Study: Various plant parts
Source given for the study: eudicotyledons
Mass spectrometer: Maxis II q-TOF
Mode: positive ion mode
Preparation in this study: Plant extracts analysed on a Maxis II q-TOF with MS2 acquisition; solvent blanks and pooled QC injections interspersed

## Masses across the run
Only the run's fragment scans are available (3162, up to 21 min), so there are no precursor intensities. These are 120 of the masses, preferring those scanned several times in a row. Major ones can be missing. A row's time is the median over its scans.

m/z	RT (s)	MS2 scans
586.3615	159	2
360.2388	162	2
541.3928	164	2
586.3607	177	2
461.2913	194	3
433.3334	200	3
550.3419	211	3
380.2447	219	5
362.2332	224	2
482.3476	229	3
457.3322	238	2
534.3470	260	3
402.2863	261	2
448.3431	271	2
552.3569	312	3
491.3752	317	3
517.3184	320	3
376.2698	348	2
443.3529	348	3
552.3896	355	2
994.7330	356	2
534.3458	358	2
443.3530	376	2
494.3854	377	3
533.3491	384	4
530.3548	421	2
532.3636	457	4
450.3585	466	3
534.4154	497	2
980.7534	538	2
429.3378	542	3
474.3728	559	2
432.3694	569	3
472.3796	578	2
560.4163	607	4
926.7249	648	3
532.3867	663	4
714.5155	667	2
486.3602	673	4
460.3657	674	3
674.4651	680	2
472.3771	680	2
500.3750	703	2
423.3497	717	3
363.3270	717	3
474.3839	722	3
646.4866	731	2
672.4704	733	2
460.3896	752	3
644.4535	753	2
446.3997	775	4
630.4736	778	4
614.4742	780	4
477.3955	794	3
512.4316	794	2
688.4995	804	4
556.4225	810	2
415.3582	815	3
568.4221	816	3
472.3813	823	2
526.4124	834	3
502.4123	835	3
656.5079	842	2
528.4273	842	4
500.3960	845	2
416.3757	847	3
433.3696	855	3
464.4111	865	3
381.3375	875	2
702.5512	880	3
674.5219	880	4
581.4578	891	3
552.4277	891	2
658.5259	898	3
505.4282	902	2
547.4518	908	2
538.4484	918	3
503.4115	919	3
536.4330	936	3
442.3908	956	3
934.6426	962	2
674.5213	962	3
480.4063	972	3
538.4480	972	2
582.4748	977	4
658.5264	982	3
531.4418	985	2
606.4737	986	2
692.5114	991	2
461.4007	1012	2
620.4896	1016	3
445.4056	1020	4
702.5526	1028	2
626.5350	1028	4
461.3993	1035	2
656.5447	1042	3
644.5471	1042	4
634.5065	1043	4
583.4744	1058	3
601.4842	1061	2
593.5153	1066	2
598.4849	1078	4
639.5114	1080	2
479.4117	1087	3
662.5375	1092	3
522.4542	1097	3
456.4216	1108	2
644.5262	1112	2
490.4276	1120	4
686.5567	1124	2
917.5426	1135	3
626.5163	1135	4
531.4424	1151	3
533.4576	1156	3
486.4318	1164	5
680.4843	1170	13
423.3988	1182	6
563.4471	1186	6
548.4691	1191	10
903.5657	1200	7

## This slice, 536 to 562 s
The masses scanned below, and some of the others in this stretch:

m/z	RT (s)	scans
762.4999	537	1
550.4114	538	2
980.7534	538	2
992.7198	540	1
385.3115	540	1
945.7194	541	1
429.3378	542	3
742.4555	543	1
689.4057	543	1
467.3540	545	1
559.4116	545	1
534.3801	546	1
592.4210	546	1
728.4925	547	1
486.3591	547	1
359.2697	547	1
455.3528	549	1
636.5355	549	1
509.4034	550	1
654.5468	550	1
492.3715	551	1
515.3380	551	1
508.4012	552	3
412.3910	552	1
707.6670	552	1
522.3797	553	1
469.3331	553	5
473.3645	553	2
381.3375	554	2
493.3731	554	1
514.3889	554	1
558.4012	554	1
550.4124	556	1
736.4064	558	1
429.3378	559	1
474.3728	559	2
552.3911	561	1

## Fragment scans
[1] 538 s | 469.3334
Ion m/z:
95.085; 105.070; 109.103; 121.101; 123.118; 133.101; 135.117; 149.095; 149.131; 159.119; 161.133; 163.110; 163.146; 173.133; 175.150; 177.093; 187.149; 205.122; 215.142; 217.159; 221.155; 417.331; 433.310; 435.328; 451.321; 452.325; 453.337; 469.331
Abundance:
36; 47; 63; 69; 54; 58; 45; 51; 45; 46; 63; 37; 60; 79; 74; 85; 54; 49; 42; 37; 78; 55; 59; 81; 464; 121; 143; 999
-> The ion is C30H45O4+. Estimated probability 0.99.
Chance of each structure:
9% 11-Anhydro-16-oxoalisol A, CC(CC(O)C(O)C(C)(C)O)C1=C2C=CC3C4(C)CCC(=O)C(C)(C)C4CCC3(C)C2(C)CC1=O as [M+H-H2O]+
9% Ganoderic acid dm, CC(=CCCC(C)C1CCC2(C)C3=C(CCC12C)C1(C)CCC(=O)C(C)(C)C1CC3=O)C(=O)O as [M+H]+
82% not listed
Peak formulas, by exact mass:
469.331: precursor
451.321: C30H43O3+ loss of H2O
433.310: C30H41O2+ loss of 2 H2O
221.155: C14H21O2+
217.159: C15H21O+
205.122: C13H17O2+
187.149: C14H19+
173.133: C13H17+
105.070: C8H9+
95.085: C7H11+

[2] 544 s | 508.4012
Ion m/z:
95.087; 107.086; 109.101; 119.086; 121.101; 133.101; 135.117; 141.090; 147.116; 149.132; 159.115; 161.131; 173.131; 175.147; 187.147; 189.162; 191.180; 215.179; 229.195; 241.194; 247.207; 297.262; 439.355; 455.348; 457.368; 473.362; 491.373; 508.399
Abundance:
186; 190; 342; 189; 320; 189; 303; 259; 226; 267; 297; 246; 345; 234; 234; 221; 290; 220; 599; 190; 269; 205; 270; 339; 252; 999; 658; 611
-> Tentative composition C30H54NO5+. Estimated probability 0.81.
Peak formulas, by exact mass:
508.399: precursor
491.373: C30H51O5+ loss of NH3
473.362: C30H49O4+ loss of H2O + NH3
247.207: C17H27O+
229.195: C17H25+
215.179: C16H23+
191.180: C14H23+
119.086: C9H11+
109.101: C8H13+
107.086: C8H11+
95.087: C7H11+

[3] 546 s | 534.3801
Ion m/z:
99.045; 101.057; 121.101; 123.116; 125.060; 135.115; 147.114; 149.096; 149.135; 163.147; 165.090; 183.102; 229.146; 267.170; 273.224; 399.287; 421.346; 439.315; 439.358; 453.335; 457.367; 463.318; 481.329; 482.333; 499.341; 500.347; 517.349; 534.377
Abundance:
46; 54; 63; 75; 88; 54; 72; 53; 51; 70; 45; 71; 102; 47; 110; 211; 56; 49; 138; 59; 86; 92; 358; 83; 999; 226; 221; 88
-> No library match. Formula: undetermined. Neutral losses: H2O + NH3 to 499.341.

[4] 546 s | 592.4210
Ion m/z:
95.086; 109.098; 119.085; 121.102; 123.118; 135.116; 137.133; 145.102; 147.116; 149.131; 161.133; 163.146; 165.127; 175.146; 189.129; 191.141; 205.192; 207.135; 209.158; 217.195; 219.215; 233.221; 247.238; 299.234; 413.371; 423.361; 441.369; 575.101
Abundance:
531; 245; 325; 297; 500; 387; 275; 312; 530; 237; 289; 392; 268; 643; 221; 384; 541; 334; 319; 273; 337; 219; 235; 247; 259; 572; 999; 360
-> Tentative composition C34H58NO7+.

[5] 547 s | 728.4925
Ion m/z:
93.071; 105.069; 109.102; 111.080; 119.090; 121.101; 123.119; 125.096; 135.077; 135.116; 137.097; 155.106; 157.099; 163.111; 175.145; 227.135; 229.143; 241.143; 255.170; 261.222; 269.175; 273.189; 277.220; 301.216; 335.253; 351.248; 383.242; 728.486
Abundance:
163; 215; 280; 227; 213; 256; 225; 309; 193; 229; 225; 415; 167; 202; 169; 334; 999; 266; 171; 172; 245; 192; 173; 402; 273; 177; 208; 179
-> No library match. Formula: undetermined. By mass alone: 109.102 C8H13+, 93.071 C7H9+.

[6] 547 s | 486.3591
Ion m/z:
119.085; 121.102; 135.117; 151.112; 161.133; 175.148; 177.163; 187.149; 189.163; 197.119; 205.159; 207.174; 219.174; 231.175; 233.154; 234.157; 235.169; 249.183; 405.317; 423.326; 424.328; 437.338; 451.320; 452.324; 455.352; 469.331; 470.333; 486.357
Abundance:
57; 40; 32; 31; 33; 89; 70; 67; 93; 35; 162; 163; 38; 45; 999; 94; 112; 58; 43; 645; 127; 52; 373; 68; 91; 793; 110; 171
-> Tentative composition C30H48NO4+. Estimated probability 0.88.
Peak formulas, by exact mass:
486.357: precursor
469.331: C30H45O4+ loss of NH3
451.320: C30H43O3+ loss of H2O + NH3
423.326: C29H43O2+ loss of CH5NO2
405.317: C29H41O+
233.154: C15H21O2+
231.175: C16H23O+
207.174: C14H23O+
205.159: C14H21O+
187.149: C14H19+
177.163: C13H21+

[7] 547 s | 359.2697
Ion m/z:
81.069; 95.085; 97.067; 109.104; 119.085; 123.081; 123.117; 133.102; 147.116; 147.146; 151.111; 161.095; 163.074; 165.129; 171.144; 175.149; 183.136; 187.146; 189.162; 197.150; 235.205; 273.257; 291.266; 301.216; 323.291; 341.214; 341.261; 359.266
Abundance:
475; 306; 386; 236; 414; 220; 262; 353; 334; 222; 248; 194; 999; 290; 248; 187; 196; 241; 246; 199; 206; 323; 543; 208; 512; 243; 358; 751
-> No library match. Formula: undetermined. Neutral losses: H2O to 341.261. By mass alone: 165.129 C11H17O+, 123.081 C8H11O+.

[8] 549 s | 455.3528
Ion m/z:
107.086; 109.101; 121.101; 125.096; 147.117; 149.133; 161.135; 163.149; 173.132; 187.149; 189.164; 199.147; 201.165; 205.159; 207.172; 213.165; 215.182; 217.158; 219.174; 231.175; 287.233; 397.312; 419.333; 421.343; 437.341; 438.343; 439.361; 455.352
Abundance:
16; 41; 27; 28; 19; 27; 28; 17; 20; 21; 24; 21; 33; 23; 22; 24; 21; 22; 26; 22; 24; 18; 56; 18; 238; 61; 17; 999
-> The ion is C30H47O3+. Estimated probability 1.00.
Peak formulas, by exact mass:
455.352: precursor
437.341: C30H45O2+ loss of H2O
419.333: C30H43O+ loss of 2 H2O
397.312: C27H41O2+ loss of C3H6O
231.175: C16H23O+
219.174: C15H23O+
213.165: C16H21+
205.159: C14H21O+
201.165: C15H21+
189.164: C14H21+
187.149: C14H19+
173.132: C13H17+
125.096: C8H13O+
109.101: C8H13+
107.086: C8H11+

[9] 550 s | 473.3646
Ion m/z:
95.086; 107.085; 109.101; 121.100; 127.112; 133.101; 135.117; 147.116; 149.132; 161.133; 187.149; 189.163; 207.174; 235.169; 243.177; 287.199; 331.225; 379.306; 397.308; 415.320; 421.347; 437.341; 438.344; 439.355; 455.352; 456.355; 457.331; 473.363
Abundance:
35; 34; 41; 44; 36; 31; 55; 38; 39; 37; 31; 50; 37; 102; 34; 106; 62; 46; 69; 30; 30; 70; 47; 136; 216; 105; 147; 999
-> Ion C30H49O4+, likely [M+H]+ of C30H48O4; structure open. A better scan would help confirm this. Estimated probability 0.79.
Chance of each structure for C30H48O4 [M+H]+:
14% Hederagenin, CC1(C)CCC2(C(=O)O)CCC3(C)C(=CCC4C5(C)CCC(O)C(C)(CO)C5CCC43C)C2C1
12% Salaspermic acid, CC1C2(O)CCC3C4(C)CCC5(C)C6CC(C)(C(=O)O)CCC6(C)CCC5(C)C4CCC13CO2
9% Maslinic acid, CC1(C)CCC2(C(=O)O)CCC3(C)C(=CCC4C5(C)CC(O)C(O)C(C)(C)C5CCC43C)C2C1
7% Triptotriterpenic acid A, CC1(C(=O)O)CC(O)C2(C)CCC3(C)C(=CCC4C5(C)CCC(O)C(C)(C)C5CCC43C)C2C1
4% Gypensapogenin E, CC(C)(O)CC1C=C(C2CCC3(C)C2CCC2C4(C)CCC(O)C(C)(C)C4CCC23C)C(=O)O1
54% not listed
Peak formulas, by exact mass:
473.363: precursor
457.331: C29H45O4+ loss of CH4
455.352: C30H47O3+ loss of H2O
437.341: C30H45O2+ loss of 2 H2O
415.320: C27H43O3+ loss of C3H6O
243.177: C17H23O+
235.169: C15H23O2+
189.163: C14H21+
187.149: C14H19+
127.112: C8H15O+
107.085: C8H11+
95.086: C7H11+

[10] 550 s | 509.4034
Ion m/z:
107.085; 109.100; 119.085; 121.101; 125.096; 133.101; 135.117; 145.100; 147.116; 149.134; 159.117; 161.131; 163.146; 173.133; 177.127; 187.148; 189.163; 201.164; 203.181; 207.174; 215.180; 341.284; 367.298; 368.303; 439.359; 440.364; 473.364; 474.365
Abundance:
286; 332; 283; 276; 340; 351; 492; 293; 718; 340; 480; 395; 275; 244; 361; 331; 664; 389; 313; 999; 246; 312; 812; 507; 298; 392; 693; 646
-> Tentative composition C30H54NO5+. The selected precursor is its M+1 isotope peak.

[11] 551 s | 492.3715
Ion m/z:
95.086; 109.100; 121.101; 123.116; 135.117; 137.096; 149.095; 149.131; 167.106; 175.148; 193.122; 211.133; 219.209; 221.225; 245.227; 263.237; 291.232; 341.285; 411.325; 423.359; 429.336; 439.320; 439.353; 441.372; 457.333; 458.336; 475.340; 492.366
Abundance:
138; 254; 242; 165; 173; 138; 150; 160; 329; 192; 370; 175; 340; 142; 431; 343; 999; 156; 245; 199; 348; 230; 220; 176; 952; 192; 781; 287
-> Tentative composition C29H50NO5+. Estimated probability 0.75.
Peak formulas, by exact mass:
492.366: precursor
457.333: C29H45O4+ loss of H2O + NH3
439.320: C29H43O3+ loss of 2 H2O + NH3
429.336: C28H45O3+ loss of CH5NO2
411.325: C28H43O2+
341.285: C24H37O+
291.232: C19H31O2+
263.237: C18H31O+
245.227: C18H29+
211.133: C12H19O3+
167.106: C10H15O2+
137.096: C9H13O+
95.086: C7H11+

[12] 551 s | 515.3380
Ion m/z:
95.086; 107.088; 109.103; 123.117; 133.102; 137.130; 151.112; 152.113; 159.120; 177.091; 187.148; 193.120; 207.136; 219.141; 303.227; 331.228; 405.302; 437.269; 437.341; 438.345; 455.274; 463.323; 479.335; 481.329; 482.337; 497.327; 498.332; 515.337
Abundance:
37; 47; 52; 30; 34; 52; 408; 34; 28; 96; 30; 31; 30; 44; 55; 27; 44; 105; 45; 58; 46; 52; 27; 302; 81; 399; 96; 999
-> Tentative composition C31H47O6+. May be an in-source fragment. Estimated probability 0.68.
Peak formulas, by exact mass:
515.337: precursor
497.327: C31H45O5+ loss of H2O
437.341: C30H45O2+ loss of CH2O4
437.269: C28H37O4+
405.302: C25H41O4+
331.228: C21H31O3+
187.148: C14H19+
177.091: C11H13O2+
151.112: C10H15O+
95.086: C7H11+

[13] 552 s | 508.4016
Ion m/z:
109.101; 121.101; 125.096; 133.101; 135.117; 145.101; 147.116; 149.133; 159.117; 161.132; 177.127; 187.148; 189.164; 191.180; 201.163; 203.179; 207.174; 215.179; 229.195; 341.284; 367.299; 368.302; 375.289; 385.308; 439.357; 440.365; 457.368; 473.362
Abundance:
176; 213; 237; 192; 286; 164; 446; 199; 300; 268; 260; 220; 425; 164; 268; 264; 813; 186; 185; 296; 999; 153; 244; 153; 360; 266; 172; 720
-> Ion C30H54NO5+, likely [M+NH4]+ of C30H50O5; structure open. Estimated probability 0.96.
Peak formulas, by exact mass:
473.362: C30H49O4+ loss of H2O + NH3
375.289: C24H39O3+
229.195: C17H25+
215.179: C16H23+
207.174: C14H23O+
203.179: C15H23+
191.180: C14H23+
189.164: C14H21+
187.148: C14H19+
145.101: C11H13+
125.096: C8H13O+
109.101: C8H13+

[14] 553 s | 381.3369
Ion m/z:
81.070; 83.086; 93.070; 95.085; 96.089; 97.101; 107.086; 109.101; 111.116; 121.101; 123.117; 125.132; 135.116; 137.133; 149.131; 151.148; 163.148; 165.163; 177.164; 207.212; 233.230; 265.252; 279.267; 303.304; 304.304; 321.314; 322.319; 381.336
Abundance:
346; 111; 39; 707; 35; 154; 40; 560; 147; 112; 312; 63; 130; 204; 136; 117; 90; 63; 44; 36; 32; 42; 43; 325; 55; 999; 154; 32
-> Tentative composition C24H45O3+. Estimated probability 0.79.
Peak formulas, by exact mass:
381.336: precursor
265.252: C18H33O+
177.164: C13H21+
151.148: C11H19+
137.133: C10H17+
111.116: C8H15+
109.101: C8H13+
107.086: C8H11+
97.101: C7H13+
95.085: C7H11+
83.086: C6H11+
81.070: C6H9+

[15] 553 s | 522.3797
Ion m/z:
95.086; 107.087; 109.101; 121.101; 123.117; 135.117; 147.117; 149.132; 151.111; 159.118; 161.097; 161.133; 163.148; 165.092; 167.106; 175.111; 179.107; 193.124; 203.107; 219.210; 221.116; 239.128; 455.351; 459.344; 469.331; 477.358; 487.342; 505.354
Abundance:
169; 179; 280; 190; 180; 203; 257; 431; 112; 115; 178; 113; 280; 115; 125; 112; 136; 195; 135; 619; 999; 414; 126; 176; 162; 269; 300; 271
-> Ion C30H52NO6+, likely [M+NH4]+ of C30H48O6; structure open. Estimated probability 0.94.
Peak formulas, by exact mass:
505.354: C30H49O6+ loss of NH3
487.342: C30H47O5+ loss of H2O + NH3
477.358: C29H49O5+ loss of CH3NO
469.331: C30H45O4+ loss of 2 H2O + NH3
239.128: C13H19O4+
219.210: C16H27+
203.107: C13H15O2+
193.124: C12H17O2+
179.107: C11H15O2+
167.106: C10H15O2+
165.092: C10H13O2+
161.097: C11H13O+
151.111: C10H15O+
109.101: C8H13+
107.087: C8H11+
95.086: C7H11+

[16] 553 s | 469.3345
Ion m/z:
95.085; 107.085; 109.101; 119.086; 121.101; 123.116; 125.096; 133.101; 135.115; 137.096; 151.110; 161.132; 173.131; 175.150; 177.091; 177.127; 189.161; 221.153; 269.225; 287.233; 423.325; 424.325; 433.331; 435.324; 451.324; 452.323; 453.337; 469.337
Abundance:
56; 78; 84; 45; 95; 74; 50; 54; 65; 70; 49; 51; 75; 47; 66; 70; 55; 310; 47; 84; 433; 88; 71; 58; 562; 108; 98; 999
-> Tentative composition C30H45O4+. Estimated probability 0.81.
Peak formulas, by exact mass:
469.337: precursor
451.324: C30H43O3+ loss of H2O
423.325: C29H43O2+ loss of CH2O2
221.153: C14H21O2+
177.091: C11H13O2+
137.096: C9H13O+
125.096: C8H13O+
119.086: C9H11+
109.101: C8H13+
107.085: C8H11+
95.085: C7H11+

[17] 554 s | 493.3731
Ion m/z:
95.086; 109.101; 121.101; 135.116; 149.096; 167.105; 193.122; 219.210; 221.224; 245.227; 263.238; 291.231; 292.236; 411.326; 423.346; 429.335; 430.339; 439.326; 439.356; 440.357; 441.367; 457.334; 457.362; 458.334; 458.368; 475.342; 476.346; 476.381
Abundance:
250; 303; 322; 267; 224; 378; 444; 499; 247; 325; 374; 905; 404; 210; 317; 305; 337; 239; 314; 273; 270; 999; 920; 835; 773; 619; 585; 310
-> Tentative composition C29H50NO5+. The selected precursor is its M+1 isotope peak.

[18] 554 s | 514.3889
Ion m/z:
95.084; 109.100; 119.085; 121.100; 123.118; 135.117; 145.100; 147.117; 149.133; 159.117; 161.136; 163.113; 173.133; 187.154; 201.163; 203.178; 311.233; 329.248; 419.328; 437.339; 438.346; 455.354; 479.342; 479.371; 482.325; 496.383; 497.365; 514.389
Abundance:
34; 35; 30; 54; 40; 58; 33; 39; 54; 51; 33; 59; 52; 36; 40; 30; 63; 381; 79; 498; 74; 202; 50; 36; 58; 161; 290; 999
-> Tentative composition C32H52NO4+. Estimated probability 0.83.
Peak formulas, by exact mass:
514.389: precursor
497.365: C32H49O4+ loss of NH3
496.383: C32H50NO3+ loss of H2O
455.354: C30H47O3+ loss of C2H5NO
329.248: C22H33O2+
173.133: C13H17+
163.113: C11H15O+
119.085: C9H11+

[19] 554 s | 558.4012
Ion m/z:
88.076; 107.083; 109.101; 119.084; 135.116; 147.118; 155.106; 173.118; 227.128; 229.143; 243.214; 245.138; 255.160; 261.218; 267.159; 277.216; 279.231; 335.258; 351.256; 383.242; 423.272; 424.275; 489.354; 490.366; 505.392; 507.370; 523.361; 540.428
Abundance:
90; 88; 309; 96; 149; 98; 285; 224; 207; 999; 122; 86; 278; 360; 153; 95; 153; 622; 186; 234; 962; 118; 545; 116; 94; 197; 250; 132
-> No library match. Formula: undetermined. By mass alone: 88.076 C4H10NO+.

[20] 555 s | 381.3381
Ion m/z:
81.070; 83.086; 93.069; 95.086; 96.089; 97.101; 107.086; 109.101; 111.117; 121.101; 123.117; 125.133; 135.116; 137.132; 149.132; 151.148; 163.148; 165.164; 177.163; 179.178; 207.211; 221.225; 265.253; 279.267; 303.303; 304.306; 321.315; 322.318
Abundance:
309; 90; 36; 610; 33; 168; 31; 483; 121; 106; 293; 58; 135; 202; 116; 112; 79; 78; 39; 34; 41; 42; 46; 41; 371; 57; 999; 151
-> Tentative composition C24H45O3+. Estimated probability 0.79.
Peak formulas, by exact mass:
321.315: C22H41O+ loss of C2H4O2
265.253: C18H33O+
207.211: C15H27+
165.164: C12H21+
137.132: C10H17+
125.133: C9H17+
111.117: C8H15+
109.101: C8H13+
97.101: C7H13+
95.086: C7H11+
83.086: C6H11+
81.070: C6H9+

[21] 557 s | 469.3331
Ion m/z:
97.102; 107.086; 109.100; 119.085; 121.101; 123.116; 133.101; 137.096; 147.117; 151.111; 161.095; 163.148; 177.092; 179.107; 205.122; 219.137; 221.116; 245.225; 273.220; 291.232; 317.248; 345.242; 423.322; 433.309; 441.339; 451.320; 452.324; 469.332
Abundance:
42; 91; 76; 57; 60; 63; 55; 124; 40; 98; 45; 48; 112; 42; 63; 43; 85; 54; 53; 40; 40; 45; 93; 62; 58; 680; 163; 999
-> The ion is C30H45O4+. Estimated probability 1.00.
Peak formulas, by exact mass:
469.332: precursor
451.320: C30H43O3+ loss of H2O
441.339: C29H45O3+ loss of CO
433.309: C30H41O2+ loss of 2 H2O
345.242: C22H33O3+
317.248: C21H33O2+
291.232: C19H31O2+
205.122: C13H17O2+
179.107: C11H15O2+
177.092: C11H13O2+
137.096: C9H13O+
119.085: C9H11+
107.086: C8H11+
97.102: C7H13+

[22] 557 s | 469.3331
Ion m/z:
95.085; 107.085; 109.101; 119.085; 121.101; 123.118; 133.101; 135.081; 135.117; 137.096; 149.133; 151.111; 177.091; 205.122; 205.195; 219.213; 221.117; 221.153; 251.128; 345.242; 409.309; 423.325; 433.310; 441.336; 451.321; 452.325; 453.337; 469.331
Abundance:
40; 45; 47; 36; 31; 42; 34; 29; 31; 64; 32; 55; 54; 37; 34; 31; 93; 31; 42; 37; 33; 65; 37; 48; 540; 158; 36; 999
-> The ion is C30H45O4+. Estimated probability 1.00.
Peak formulas, by exact mass:
469.331: precursor
451.321: C30H43O3+ loss of H2O
441.336: C29H45O3+ loss of CO
433.310: C30H41O2+ loss of 2 H2O
423.325: C29H43O2+ loss of CH2O2
409.309: C28H41O2+ loss of C2H4O2
345.242: C22H33O3+
251.128: C14H19O4+
221.153: C14H21O2+
221.117: C13H17O3+
205.195: C15H25+
205.122: C13H17O2+
177.091: C11H13O2+
151.111: C10H15O+
137.096: C9H13O+
135.081: C9H11O+
119.085: C9H11+
109.101: C8H13+
107.085: C8H11+
95.085: C7H11+

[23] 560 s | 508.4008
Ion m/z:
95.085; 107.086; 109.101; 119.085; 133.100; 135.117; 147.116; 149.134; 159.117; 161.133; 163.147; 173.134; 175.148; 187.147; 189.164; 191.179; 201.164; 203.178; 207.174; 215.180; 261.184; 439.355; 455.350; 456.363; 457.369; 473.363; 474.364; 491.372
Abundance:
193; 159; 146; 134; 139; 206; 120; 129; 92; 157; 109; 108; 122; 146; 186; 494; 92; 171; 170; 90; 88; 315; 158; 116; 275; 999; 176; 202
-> Ion C30H54NO5+, likely [M+NH4]+ of C30H50O5; structure open. Estimated probability 0.97.
Peak formulas, by exact mass:
473.363: C30H49O4+ loss of H2O + NH3
456.363: C30H48O3+•
261.184: C17H25O2+
215.180: C16H23+
201.164: C15H21+
191.179: C14H23+
189.164: C14H21+
173.134: C13H17+
119.085: C9H11+
109.101: C8H13+
107.086: C8H11+
95.085: C7H11+

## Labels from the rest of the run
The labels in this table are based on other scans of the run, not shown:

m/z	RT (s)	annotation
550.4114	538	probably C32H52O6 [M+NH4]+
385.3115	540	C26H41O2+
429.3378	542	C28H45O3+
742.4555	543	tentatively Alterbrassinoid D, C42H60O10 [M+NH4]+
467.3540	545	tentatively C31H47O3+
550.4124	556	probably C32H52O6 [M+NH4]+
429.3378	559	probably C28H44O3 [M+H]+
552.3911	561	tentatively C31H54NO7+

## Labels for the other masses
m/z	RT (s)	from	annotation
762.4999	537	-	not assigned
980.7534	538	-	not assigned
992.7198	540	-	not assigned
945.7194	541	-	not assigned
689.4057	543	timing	probably [M+H-2H2O]+ of the molecule that gives 742.4555 (tentatively Alterbrassinoid D)
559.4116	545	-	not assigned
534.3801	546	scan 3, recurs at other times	not assigned (perhaps background, or a peak's tail)
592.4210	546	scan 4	tentatively C34H58NO7+
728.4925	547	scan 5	not assigned
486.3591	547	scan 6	tentatively C30H48NO4+
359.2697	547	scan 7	not assigned
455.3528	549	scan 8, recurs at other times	C30H47O3+ (perhaps background, or a peak's tail)
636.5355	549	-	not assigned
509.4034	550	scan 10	perhaps an isotope peak of C30H54NO5+
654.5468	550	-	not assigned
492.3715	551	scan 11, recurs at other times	tentatively C29H50NO5+ (perhaps background, or a peak's tail)
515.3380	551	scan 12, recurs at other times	tentatively C31H47O6+ (perhaps background, or a peak's tail)
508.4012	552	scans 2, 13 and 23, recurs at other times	probably C30H50O5 [M+NH4]+ (perhaps background, or a peak's tail)
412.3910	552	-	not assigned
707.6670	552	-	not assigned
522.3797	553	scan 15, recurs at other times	probably C30H48O6 [M+NH4]+ (perhaps background, or a peak's tail)
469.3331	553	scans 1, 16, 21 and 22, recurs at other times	C30H45O4+ (perhaps background, or a peak's tail)
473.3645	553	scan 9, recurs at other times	probably C30H48O4 [M+H]+ (perhaps background, or a peak's tail)
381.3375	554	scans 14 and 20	tentatively C24H45O3+
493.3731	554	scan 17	perhaps an isotope peak of C29H50NO5+
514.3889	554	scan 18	tentatively C32H52NO4+
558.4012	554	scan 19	not assigned
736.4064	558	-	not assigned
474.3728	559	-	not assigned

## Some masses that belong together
- At 543 s, 2 masses probably come from one molecule, tentatively Alterbrassinoid D (C42H60O10): 742.4555 [M+NH4]+ and 689.4057 [M+H-2H2O]+.